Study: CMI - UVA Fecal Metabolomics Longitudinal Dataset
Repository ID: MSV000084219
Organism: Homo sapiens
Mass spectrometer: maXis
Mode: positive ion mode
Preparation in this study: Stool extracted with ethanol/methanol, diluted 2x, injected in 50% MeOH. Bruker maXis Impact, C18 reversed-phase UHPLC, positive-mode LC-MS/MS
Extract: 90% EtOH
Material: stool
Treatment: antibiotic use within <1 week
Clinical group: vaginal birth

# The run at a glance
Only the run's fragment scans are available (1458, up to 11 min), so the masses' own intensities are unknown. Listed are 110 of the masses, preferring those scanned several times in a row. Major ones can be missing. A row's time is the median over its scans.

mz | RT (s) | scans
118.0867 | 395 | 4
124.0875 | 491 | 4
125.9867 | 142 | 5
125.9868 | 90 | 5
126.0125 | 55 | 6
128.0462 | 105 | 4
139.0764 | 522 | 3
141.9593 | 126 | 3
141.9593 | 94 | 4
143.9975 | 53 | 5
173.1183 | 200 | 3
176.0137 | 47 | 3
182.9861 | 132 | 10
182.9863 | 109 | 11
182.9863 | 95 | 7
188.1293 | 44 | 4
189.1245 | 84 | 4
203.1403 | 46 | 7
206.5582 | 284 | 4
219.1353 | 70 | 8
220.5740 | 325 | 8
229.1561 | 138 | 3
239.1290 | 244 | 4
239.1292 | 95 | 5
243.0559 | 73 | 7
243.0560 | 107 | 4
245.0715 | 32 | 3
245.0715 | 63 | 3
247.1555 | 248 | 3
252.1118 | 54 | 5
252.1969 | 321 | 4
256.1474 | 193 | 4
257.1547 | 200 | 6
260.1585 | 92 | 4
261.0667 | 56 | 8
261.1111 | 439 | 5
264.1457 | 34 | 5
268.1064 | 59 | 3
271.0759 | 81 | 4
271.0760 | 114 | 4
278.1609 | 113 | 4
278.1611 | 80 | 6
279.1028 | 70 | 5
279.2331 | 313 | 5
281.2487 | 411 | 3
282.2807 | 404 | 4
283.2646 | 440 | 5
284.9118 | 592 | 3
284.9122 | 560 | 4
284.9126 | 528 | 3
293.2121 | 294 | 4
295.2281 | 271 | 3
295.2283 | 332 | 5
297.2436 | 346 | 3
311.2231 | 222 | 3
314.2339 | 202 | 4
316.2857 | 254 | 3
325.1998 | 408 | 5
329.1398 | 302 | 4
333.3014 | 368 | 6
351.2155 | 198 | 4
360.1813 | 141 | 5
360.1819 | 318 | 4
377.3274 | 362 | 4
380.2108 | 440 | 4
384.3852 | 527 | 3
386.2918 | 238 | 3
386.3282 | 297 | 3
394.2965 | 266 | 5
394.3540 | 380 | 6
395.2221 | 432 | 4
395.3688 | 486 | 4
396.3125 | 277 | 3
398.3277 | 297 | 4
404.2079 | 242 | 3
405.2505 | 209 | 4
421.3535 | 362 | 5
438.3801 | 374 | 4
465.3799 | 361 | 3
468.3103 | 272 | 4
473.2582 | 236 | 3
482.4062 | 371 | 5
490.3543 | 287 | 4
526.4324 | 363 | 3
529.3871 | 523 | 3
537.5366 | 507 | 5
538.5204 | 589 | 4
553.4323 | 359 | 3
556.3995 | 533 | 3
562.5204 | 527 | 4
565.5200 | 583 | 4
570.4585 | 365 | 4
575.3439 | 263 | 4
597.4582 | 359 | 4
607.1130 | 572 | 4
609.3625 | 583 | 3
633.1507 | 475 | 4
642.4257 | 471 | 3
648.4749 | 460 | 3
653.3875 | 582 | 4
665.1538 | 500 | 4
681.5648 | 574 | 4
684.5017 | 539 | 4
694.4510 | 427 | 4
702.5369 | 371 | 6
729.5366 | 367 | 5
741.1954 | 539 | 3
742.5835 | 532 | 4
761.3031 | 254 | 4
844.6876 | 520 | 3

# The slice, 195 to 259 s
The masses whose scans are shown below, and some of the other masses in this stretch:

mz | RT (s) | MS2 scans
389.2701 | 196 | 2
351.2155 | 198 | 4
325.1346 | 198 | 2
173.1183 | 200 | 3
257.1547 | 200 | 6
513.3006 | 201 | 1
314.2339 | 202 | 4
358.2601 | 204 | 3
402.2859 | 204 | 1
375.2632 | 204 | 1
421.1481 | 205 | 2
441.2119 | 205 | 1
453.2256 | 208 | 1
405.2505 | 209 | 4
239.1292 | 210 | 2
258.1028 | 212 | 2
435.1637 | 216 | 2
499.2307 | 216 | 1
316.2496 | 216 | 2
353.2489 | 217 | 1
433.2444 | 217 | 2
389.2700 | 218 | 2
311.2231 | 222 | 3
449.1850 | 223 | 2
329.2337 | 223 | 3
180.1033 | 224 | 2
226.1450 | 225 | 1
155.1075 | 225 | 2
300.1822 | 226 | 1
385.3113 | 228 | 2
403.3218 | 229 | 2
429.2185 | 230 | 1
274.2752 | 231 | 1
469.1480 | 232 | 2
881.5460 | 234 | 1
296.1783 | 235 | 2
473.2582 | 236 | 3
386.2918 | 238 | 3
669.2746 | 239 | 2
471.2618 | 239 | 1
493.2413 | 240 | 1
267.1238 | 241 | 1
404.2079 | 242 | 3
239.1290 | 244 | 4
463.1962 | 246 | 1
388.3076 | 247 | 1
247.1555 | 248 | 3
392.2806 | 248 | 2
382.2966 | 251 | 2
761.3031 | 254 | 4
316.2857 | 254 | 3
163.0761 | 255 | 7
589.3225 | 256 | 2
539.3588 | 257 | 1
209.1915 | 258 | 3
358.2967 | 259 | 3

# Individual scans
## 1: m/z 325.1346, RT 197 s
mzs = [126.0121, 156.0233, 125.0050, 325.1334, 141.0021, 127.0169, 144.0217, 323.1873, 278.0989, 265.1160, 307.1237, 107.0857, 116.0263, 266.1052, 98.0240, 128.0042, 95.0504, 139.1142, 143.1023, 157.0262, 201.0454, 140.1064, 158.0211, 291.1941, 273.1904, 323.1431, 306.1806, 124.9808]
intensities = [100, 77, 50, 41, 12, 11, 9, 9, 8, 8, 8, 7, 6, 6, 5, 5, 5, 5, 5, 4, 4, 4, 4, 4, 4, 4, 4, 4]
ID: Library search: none. Formula candidates: C14H21N4O3S+, score 0.09. Small ions: 107.0857 C8H11+, 98.0240 C4H4NO2+.

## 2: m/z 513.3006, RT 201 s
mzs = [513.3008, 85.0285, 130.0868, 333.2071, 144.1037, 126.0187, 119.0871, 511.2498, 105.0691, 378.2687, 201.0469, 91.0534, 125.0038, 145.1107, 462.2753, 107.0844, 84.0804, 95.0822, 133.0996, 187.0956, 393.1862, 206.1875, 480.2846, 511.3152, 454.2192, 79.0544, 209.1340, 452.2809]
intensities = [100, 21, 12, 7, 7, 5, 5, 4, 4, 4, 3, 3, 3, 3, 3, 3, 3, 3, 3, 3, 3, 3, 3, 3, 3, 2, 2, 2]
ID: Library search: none. Formula: undetermined. Small ions: 126.0187 C5H4NO3+, 85.0285 C4H5O2+, 84.0804 C5H10N+, 79.0544 C6H7+.

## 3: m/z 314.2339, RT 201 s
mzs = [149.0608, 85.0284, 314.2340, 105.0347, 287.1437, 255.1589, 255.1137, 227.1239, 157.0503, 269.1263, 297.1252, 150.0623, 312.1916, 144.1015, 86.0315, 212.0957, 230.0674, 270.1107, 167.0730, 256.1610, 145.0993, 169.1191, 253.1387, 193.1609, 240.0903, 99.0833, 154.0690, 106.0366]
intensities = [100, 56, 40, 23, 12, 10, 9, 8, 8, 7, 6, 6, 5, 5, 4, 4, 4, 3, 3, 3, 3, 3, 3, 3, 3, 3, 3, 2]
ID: [M+H]+ of CAR 10:1, C17H31NO4 (rule-based lipid annotation). The chain is known only by its carbons and double bonds.

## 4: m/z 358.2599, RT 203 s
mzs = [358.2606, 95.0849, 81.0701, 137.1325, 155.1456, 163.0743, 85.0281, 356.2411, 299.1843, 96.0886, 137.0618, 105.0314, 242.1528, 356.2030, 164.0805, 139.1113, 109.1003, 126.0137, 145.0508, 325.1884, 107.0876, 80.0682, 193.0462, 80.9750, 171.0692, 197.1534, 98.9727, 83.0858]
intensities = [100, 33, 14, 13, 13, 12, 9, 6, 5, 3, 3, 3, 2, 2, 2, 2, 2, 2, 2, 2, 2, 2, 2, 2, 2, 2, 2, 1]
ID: Ion formula probably C19H36NO5+. This scan alone may not settle the call.

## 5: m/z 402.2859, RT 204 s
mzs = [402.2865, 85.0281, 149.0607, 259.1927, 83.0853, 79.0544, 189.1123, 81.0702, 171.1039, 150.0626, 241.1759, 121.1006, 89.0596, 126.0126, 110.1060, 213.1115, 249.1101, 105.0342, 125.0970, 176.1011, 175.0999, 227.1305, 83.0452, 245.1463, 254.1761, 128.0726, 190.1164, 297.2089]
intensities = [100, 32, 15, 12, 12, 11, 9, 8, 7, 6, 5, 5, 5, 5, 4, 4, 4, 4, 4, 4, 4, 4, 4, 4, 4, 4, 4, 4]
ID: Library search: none. Formula candidates: C21H40NO6+, score 0.47. Small ions: 89.0596 C4H9O2+, 85.0281 C4H5O2+, 83.0853 C6H11+, 81.0702 C6H9+, 79.0544 C6H7+. Commonly read as 89.0596 (polyethylene glycol unit), though other structures fit.

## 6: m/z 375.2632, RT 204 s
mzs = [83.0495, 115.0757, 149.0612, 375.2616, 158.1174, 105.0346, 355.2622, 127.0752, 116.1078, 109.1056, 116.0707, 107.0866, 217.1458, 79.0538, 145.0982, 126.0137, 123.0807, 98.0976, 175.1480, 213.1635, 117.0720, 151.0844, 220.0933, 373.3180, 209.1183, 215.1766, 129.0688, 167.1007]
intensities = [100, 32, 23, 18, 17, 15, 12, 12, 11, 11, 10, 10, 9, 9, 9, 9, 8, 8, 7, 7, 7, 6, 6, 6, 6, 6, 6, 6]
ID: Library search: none. Formula candidates: C22H35N2O3+, score 0.13. Small ions: 116.1078 C6H14NO+, 116.0707 C5H10NO2+, 107.0866 C8H11+, 98.0976 C6H12N+, 79.0538 C6H7+.

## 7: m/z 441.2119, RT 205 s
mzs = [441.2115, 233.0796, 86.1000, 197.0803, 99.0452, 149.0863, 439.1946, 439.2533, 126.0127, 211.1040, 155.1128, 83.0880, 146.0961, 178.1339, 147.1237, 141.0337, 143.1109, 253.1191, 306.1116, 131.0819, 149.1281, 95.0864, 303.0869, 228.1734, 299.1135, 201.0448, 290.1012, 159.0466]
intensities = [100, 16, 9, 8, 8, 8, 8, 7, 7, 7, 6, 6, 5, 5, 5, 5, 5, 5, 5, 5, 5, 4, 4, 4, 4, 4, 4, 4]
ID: Ion formula probably C20H34NaO9+. Another ion of the same compound would help confirm this.

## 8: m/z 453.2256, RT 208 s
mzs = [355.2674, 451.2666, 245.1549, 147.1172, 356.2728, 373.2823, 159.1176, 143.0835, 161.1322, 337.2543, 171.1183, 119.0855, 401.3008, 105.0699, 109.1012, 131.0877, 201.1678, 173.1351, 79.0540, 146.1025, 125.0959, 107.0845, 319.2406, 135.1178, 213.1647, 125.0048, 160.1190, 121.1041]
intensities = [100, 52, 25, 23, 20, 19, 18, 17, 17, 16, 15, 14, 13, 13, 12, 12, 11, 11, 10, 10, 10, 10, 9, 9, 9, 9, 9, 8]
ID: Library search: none. Formula: undetermined. Small ions: 171.1183 C13H15+, 159.1176 C12H15+, 147.1172 C11H15+, 119.0855 C9H11+, 105.0699 C8H9+.

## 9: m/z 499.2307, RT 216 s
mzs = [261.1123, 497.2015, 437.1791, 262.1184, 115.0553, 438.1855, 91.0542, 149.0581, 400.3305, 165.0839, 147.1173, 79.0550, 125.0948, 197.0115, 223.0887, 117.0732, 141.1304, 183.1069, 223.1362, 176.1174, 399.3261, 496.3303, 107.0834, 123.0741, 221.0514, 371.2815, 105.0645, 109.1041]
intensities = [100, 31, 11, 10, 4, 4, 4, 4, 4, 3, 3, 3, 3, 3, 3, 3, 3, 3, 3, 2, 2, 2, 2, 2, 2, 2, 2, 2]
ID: Ion formula probably C26H36NaO8+.

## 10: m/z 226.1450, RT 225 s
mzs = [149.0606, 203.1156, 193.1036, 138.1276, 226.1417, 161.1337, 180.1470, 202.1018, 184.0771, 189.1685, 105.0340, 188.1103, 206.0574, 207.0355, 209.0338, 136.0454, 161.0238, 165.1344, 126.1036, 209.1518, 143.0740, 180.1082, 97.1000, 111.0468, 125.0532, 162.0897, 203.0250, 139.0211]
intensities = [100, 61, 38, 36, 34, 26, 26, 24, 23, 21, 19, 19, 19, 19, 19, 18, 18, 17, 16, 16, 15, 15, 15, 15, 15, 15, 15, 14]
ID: Ion formula probably C12H20NO3+. Some main peaks are unassigned, so the spectrum may be mixed.

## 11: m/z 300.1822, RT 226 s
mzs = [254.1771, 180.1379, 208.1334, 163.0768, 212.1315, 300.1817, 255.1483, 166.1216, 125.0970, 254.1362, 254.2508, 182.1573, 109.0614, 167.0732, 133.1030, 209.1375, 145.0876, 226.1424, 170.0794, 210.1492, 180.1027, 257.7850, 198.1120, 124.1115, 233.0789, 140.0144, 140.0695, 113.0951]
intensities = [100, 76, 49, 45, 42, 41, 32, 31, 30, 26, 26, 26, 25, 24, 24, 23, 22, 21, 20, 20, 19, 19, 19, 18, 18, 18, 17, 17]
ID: Assigned ions: 254.1771 C14H24NO3+, 208.1334 C12H18NO2+, 163.0768 C10H11O2+, 125.0970 C8H13O+. Ion formula probably C15H26NO5+.

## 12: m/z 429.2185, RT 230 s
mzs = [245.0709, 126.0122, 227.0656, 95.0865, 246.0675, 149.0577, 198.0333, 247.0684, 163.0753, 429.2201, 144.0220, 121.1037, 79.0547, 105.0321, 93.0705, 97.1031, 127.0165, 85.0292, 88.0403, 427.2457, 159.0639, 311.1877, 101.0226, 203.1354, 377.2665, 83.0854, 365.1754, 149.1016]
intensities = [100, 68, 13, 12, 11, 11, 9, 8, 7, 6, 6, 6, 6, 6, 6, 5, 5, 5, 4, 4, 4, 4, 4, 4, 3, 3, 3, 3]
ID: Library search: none. Formula: undetermined. Small ions: 95.0865 C7H11+, 93.0705 C7H9+, 85.0292 C4H5O2+, 79.0547 C6H7+.

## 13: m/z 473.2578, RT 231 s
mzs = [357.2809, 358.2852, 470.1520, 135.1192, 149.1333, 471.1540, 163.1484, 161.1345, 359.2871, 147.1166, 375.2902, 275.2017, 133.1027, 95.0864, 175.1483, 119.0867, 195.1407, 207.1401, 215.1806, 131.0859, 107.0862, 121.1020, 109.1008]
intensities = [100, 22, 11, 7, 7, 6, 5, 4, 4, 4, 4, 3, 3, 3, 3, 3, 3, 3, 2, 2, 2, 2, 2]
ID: The ion is C24H41O7S+. This scan alone may not settle the call.

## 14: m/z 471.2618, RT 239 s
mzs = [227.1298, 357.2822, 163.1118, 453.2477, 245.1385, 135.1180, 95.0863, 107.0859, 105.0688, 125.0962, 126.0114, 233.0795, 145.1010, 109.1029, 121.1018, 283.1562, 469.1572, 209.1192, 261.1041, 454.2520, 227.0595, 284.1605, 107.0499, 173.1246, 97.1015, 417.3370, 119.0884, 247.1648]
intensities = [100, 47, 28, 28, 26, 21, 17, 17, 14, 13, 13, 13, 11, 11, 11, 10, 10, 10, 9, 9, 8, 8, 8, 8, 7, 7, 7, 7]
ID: Ion formula probably C24H39O9+. This scan alone may not settle the call.

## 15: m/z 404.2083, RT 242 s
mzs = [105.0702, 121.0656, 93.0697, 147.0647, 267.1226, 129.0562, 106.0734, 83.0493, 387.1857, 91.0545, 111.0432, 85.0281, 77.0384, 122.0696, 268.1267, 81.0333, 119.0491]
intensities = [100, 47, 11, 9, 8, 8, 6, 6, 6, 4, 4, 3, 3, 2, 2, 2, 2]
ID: Fragments: 121.0656 C8H9O+, 105.0702 C8H9+, 93.0697 C7H9+. Likely formula C22H26O6 ([M+NH4]+, ion C22H30NO6+).
Structure candidates for C22H26O6 [M+NH4]+, most likely first: Cc1ccc(C2OC3COC(c4ccc(C)cc4)OC3C(C(O)CO)O2)cc1, p=0.47 | Cc1ccc(C2OCC(C(O)C(O)C3COC(c4ccc(C)cc4)O3)O2)cc1, p=0.09 | Cc1ccccc1C1OC2COC(c3ccccc3C)OC2C(C(O)CO)O1, p=0.04 | Cc1ccc(C2OCC(C3OC(c4ccc(C)cc4)OC3C(O)CO)O2)cc1, p=0.03 | other, p=0.37

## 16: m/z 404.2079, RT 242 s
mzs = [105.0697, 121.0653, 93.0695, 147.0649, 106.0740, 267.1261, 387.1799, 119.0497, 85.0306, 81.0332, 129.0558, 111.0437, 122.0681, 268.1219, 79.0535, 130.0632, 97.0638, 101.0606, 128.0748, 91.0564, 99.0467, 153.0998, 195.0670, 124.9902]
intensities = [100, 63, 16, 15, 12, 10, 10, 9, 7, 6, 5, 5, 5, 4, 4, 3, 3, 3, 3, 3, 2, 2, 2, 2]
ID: Fragments: 121.0653 C8H9O+, 105.0697 C8H9+. Likely formula C22H26O6 ([M+NH4]+, ion C22H30NO6+).
Structure candidates for C22H26O6 [M+NH4]+, most likely first: Cc1ccc(C2OC3COC(c4ccc(C)cc4)OC3C(C(O)CO)O2)cc1, p=0.47 | Cc1ccc(C2OCC(C(O)C(O)C3COC(c4ccc(C)cc4)O3)O2)cc1, p=0.09 | Cc1ccccc1C1OC2COC(c3ccccc3C)OC2C(C(O)CO)O1, p=0.04 | Cc1ccc(C2OCC(C3OC(c4ccc(C)cc4)OC3C(O)CO)O2)cc1, p=0.03 | other, p=0.37

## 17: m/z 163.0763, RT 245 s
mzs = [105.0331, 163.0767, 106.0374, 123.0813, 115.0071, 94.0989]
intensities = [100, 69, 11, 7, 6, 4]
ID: The ion is C10H11O2+. May be an in-source fragment.

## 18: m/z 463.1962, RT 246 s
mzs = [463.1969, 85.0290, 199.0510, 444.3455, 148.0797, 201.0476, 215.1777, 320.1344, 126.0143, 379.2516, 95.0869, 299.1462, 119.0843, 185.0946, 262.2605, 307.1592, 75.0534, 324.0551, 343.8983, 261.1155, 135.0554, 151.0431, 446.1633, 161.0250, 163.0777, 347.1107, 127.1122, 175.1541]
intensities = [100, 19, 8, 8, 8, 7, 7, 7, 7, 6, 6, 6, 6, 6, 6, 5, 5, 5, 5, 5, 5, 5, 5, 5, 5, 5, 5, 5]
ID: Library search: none. Formula: undetermined. Small ions: 95.0869 C7H11+, 85.0290 C4H5O2+.

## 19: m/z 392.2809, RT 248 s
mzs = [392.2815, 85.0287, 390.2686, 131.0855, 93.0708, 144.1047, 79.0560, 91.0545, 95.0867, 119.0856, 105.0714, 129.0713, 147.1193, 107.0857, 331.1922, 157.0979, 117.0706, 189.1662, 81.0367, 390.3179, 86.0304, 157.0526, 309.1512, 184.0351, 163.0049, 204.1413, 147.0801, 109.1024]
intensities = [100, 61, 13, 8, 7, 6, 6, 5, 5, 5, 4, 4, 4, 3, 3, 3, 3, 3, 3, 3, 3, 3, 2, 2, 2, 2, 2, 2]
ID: Peaks explained: 131.0855 C10H11+, 93.0708 C7H9+, 85.0287 C4H5O2+. The ion is C23H38NO4+. Likely class: Fatty Acyls.

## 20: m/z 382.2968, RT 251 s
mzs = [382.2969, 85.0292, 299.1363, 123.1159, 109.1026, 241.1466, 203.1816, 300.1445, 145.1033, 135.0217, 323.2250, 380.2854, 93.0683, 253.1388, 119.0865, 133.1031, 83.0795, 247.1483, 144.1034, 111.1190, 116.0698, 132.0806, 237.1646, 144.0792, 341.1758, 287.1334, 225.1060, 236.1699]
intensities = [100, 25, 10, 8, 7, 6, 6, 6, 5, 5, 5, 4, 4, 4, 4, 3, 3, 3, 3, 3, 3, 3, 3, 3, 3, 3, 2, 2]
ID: Assigned ions: 323.2250 C19H31O4+, 109.1026 C8H13+, 85.0292 C4H5O2+. acylcarnitine; CAR 15:2; C22H39NO4; [M+H]+. Double-bond position and branching are not determined.

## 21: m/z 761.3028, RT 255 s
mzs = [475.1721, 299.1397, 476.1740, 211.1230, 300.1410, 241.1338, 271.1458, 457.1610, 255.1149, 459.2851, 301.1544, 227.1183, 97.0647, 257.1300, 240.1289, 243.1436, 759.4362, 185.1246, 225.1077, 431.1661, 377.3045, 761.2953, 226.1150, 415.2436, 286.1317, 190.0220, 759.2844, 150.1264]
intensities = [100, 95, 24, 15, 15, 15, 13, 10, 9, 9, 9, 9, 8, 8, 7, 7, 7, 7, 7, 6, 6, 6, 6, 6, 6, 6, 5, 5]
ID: Peaks explained: 301.1544 C17H21N2O3+, 299.1397 C17H19N2O3+, 271.1458 C16H19N2O2+, 255.1149 C15H15N2O2+, 241.1338 C15H17N2O+, 211.1230 C14H15N2+. Likely formula C39H44N4O12 ([M+H]+, ion C39H45N4O12+). Likely class: Tetrapyrroles and derivatives.

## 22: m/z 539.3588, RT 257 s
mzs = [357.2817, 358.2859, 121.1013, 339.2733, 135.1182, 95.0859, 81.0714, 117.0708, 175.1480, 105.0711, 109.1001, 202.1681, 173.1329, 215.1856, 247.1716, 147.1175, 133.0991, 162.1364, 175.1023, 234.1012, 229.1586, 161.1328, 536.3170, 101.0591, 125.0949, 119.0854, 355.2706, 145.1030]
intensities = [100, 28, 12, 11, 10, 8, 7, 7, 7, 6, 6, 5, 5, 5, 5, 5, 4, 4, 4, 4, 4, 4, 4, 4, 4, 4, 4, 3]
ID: Fragment formulas: 357.2817 C24H37O2+, 135.1182 C10H15+, 121.1013 C9H13+. Ion formula probably C30H51O8+.

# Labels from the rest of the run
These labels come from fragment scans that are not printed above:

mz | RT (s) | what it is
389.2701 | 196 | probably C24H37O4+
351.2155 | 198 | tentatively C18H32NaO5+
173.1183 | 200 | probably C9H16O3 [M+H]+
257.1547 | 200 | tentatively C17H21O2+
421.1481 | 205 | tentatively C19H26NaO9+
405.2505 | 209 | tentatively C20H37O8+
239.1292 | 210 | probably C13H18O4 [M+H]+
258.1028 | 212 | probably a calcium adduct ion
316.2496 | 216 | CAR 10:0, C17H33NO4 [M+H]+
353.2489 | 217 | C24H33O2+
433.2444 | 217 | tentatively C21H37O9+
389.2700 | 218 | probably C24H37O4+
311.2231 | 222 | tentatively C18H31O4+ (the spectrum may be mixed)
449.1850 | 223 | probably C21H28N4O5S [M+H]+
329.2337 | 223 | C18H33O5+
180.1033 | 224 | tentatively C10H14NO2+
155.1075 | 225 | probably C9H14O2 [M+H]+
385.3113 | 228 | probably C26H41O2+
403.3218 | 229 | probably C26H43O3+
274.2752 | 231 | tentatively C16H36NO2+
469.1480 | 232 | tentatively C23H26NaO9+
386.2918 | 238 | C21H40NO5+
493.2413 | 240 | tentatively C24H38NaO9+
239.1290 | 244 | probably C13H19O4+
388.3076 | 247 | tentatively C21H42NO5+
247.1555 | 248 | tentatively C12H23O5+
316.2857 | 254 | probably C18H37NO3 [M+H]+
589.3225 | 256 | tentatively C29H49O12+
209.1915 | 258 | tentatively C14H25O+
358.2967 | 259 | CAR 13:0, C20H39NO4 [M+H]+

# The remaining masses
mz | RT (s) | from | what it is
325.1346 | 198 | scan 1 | no label
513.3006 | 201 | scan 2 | no label
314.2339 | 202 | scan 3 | CAR 10:1, C17H31NO4 [M+H]+
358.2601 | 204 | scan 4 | tentatively C19H36NO5+
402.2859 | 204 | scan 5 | no label
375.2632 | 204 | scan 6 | no label
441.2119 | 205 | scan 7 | tentatively C20H34NaO9+
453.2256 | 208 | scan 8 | no label
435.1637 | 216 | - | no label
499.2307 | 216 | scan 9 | tentatively C26H36NaO8+
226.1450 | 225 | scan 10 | tentatively C12H20NO3+ (the spectrum may be mixed)
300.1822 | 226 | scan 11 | tentatively C15H26NO5+
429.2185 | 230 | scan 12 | no label
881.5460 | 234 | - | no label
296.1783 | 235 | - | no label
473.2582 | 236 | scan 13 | probably C24H41O7S+
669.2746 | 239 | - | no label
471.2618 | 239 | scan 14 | tentatively C24H39O9+
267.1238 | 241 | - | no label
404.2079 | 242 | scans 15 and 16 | probably C22H26O6 [M+NH4]+
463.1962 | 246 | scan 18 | no label
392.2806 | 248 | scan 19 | C23H38NO4+
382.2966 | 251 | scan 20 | CAR 15:2, C22H39NO4 [M+H]+
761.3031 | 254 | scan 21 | probably C39H44N4O12 [M+H]+
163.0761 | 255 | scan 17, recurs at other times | C10H11O2+ (perhaps background, or a peak's tail)
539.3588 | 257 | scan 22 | tentatively C30H51O8+